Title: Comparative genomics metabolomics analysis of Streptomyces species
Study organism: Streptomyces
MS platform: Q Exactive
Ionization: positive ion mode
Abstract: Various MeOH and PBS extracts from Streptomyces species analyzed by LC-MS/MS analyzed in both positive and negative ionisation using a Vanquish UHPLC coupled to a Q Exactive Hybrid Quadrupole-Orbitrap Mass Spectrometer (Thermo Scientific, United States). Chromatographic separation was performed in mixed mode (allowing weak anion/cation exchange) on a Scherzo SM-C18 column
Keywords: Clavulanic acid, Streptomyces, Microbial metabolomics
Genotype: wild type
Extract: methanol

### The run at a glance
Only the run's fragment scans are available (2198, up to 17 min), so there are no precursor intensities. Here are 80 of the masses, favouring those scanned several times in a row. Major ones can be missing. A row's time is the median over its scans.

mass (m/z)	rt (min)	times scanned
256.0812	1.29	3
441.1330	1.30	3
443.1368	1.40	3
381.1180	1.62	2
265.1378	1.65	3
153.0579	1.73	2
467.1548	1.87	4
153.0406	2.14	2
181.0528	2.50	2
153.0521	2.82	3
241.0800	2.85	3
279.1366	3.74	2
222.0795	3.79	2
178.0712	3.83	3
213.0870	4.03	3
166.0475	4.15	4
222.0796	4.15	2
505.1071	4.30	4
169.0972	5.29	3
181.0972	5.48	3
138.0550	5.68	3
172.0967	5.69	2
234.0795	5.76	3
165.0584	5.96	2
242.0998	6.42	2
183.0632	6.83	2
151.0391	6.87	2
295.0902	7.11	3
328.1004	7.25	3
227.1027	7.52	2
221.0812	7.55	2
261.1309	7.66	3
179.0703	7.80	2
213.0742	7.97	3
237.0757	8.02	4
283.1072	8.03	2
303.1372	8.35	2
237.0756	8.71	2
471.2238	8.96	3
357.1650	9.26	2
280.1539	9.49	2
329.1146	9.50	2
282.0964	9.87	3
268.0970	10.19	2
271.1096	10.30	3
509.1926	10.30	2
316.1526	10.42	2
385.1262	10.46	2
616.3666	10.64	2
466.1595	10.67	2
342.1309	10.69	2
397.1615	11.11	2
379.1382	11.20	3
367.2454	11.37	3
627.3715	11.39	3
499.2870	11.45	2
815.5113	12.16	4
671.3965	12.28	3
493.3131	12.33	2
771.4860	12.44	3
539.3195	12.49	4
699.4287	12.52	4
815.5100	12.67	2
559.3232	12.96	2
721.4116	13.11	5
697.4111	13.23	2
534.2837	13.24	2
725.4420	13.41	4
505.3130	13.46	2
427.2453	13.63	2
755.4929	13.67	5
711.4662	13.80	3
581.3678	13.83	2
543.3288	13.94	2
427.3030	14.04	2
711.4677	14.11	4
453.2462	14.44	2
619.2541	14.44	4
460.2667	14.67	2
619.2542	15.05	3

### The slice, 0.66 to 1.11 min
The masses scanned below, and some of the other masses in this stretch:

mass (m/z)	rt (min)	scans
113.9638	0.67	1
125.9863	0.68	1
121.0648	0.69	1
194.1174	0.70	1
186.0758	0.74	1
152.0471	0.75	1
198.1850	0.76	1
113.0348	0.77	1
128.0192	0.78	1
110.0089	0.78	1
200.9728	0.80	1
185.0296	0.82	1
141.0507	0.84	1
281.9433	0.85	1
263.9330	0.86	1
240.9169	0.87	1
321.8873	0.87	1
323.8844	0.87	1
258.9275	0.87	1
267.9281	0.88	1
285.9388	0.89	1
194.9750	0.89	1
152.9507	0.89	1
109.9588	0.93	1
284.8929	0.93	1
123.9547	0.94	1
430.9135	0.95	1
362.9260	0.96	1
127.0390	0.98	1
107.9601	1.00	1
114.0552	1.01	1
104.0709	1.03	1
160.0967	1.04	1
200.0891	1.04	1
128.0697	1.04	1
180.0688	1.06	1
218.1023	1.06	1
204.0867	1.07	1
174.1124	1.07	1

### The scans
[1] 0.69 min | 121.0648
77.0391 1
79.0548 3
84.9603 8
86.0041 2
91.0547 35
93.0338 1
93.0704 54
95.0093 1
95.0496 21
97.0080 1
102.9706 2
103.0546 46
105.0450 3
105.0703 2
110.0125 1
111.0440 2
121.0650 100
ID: Ion formula C8H9O+; adduct and structure open. Likely class: Benzene and substituted derivatives.
Fragment ions:
121.0650 precursor
103.0546 C8H7+ (H2O lost)
95.0496 C6H7O+ (C2H2 lost)
93.0704 C7H9+ (CO lost)
91.0547 C7H7+ (CH2O lost)
79.0548 C6H7+ (C2H2O lost)

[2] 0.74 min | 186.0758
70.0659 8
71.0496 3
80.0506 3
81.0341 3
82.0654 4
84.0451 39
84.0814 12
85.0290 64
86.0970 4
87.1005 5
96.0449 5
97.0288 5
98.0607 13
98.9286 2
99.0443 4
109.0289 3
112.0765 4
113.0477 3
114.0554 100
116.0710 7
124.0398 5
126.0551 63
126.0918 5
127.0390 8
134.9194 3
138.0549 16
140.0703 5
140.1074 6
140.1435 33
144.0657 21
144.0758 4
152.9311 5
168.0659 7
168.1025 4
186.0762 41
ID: Ion formula C8H12NO4+; adduct and structure open.
Fragment ions:
186.0762 precursor
168.0659 C8H10NO3+ (H2O lost)
144.0657 C6H10NO3+ (C2H2O lost)
140.0703 C7H10NO2+ (CH2O2 lost)
138.0549 C7H8NO2+ (CH4O2 lost)
127.0390 C6H7O3+ (C2H5NO lost)
126.0551 C6H8NO2+ (C2H4O2 lost)
124.0398 C6H6NO2+ (C2H6O2 lost)
116.0710 C5H10NO2+ (C3H2O2 lost)
114.0554 C5H8NO2+ (C3H4O2 lost)
99.0443 C5H7O2+ (C3H5NO2 lost)
98.0607 C5H8NO+ (C3H4O3 lost)
97.0288 C5H5O2+ (C3H7NO2 lost)
96.0449 C5H6NO+ (C3H6O3 lost)
86.0970 C5H12N+ (C3O4 lost)
85.0290 C4H5O2+
84.0814 C5H10N+
84.0451 C4H6NO+
70.0659 C4H8N+

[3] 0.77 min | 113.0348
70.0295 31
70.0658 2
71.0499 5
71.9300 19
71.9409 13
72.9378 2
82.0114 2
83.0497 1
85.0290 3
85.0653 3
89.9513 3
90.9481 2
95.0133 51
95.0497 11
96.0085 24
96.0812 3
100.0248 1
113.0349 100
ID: Ion formula C4H5N2O2+; adduct and structure open.

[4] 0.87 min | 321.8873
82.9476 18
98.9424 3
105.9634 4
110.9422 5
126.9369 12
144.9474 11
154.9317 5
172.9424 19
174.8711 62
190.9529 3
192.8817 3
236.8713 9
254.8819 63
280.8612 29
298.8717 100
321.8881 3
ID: Reads as inorganic or metal-containing ion.

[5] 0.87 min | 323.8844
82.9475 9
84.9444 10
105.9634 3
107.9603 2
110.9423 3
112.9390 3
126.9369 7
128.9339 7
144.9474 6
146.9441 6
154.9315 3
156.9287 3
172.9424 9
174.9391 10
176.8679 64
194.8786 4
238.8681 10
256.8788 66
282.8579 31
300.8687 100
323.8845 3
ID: Reads as inorganic or metal-containing ion.

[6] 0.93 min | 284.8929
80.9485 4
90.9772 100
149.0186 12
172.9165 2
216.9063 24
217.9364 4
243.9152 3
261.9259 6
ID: Reads as inorganic or metal-containing ion.

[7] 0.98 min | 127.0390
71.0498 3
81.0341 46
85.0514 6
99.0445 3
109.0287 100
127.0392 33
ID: Ion formula C6H7O3+; adduct and structure open. Possibly formed in the source.
Fragment ions:
127.0392 precursor
109.0287 C6H5O2+ (H2O lost)
81.0341 C5H5O+ (CH2O2 lost)

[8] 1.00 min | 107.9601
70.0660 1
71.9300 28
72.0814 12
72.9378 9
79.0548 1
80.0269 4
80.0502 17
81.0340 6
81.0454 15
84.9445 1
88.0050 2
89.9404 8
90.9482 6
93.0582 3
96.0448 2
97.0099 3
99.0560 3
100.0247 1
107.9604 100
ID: No confident match or formula.

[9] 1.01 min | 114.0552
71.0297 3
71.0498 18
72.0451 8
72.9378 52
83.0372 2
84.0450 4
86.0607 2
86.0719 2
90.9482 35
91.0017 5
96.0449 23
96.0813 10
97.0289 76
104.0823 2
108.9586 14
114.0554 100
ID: Ion formula probably C5H8NO2+.
Fragment ions:
114.0554 precursor
97.0289 C5H5O2+ (NH3 lost)
96.0449 C5H6NO+ (H2O lost)
84.0450 C4H6NO+ (CH2O lost)
72.0451 C3H6NO+ (C2H2O lost)
71.0498 C4H7O+ (HNCO lost)

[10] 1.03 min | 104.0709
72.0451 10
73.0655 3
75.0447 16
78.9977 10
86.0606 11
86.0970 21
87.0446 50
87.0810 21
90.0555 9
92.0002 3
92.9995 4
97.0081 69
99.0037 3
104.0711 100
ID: Likely formula C4H9NO2 ([M+H]+, ion C4H10NO2+).

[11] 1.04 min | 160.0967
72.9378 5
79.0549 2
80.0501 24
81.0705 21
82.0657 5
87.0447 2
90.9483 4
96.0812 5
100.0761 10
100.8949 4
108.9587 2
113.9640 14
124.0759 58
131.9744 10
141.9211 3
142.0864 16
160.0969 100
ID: Likely formula C7H13NO3 ([M+H]+, ion C7H14NO3+).
Fragment ions:
160.0969 precursor
142.0864 C7H12NO2+ (H2O lost)
124.0759 C7H10NO+ (2 H2O lost)
100.0761 C5H10NO+ (C2H4O2 lost)
96.0812 C6H10N+ (CH2O2 + H2O lost)
82.0657 C5H8N+ (C2H6O3 lost)
81.0705 C6H9+ (CH5NO3 lost)
80.0501 C5H6N+

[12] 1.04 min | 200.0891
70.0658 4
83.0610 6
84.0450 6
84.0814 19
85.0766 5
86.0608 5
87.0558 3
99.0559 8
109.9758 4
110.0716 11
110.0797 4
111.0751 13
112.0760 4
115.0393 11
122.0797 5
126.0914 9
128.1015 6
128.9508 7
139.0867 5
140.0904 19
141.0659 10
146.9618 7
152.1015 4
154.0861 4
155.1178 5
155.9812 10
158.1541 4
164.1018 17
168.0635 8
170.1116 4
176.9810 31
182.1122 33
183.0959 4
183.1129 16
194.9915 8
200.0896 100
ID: Ion formula C7H15NNaO4+; adduct and structure open. Another ion of the same compound would help confirm this.

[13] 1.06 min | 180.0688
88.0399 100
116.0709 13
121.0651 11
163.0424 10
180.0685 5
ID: Likely formula C6H13NO3S ([M+H]+, ion C6H14NO3S+). Likely class: Carboxylic acids and derivatives.
Fragment ions:
180.0685 precursor
163.0424 C6H11O3S+ (NH3 lost)
116.0709 C5H10NO2+ (CH4OS lost)
88.0399 C3H6NO2+ (C3H8OS lost)

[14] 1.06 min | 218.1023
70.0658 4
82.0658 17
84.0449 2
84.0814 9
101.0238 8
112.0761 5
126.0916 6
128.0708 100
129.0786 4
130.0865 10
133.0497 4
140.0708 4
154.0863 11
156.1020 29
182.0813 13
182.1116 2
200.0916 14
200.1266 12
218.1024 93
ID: Likely formula C9H15NO5 ([M+H]+, ion C9H16NO5+).
Fragment ions:
218.1024 precursor
200.0916 C9H14NO4+ (H2O lost)
182.0813 C9H12NO3+ (2 H2O lost)
156.1020 C8H14NO2+ (CH2O3 lost)
154.0863 C8H12NO2+ (CH2O2 + H2O lost)
140.0708 C7H10NO2+ (C2H6O3 lost)
130.0865 C6H12NO2+ (C3H4O3 lost)
128.0708 C6H10NO2+ (C3H6O3 lost)
126.0916 C7H12NO+ (C2H4O4 lost)
112.0761 C6H10NO+
101.0238 C4H5O3+
84.0814 C5H10N+
82.0658 C5H8N+
Structure candidates for C9H15NO5 [M+H]+, most likely first:
0.07 CC(O)C(C(=O)O)N1CCCC1C(=O)O (in silico)
0.03 2-amino-6-(2-oxopropanoyloxy)hexanoic acid, CC(=O)C(=O)OCCCCC(N)C(=O)O
0.90 none of these

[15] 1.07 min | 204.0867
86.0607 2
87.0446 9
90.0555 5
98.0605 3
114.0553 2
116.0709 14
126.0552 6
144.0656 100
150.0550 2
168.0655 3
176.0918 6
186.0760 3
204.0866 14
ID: Ion formula C8H14NO5+; adduct and structure open.
Fragment ions:
204.0866 precursor
176.0918 C7H14NO4+ (CO lost)
144.0656 C6H10NO3+ (C2H4O2 lost)
126.0552 C6H8NO2+ (C2H6O3 lost)
116.0709 C5H10NO2+ (C3H4O3 lost)
90.0555 C3H8NO2+
87.0446 C4H7O2+

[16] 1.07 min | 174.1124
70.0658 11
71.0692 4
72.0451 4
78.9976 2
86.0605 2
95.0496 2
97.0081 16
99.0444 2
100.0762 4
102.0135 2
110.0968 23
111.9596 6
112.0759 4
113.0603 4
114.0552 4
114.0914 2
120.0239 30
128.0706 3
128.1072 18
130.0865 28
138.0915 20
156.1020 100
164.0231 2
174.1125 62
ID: Likely formula C8H15NO3 ([M+H]+, ion C8H16NO3+).
Fragment ions:
174.1125 precursor
156.1020 C8H14NO2+ (H2O lost)
138.0915 C8H12NO+ (2 H2O lost)
130.0865 C6H12NO2+ (C2H4O lost)
128.1072 C7H14NO+ (CH2O2 lost)
114.0552 C5H8NO2+ (C3H8O lost)
110.0968 C7H12N+ (CH2O2 + H2O lost)
100.0762 C5H10NO+ (C3H6O2 lost)
70.0658 C4H8N+

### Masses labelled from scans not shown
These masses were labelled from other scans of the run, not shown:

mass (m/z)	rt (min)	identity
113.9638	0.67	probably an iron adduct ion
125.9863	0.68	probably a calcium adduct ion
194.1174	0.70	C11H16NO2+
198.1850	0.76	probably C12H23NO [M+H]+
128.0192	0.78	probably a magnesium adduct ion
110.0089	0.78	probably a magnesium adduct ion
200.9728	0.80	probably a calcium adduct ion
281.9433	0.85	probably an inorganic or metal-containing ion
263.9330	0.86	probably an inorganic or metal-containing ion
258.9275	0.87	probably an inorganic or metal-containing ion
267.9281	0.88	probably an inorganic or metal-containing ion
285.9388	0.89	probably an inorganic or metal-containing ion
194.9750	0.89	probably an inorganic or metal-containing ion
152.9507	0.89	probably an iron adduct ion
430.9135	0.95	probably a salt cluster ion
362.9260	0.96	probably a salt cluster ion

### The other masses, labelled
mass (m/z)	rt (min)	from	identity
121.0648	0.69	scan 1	C8H9O+
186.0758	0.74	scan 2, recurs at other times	C8H12NO4+ (perhaps background, or a peak's tail)
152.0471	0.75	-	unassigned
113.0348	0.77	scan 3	probably C4H5N2O2+
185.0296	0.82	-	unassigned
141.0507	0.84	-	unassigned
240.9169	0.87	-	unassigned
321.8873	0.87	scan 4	probably an inorganic or metal-containing ion
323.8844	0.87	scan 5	probably an inorganic or metal-containing ion
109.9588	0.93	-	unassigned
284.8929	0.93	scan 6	probably an inorganic or metal-containing ion
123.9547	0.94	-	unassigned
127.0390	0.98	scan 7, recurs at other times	C6H7O3+ (perhaps background, or a peak's tail)
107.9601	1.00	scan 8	unassigned
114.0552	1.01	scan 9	tentatively C5H8NO2+
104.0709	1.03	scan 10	probably C4H9NO2 [M+H]+
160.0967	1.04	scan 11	probably C7H13NO3 [M+H]+
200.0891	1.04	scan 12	probably C7H15NNaO4+
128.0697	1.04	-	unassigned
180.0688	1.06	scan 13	probably C6H13NO3S [M+H]+
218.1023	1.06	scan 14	probably C9H15NO5 [M+H]+
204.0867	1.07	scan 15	C8H14NO5+
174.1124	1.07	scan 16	probably C8H15NO3 [M+H]+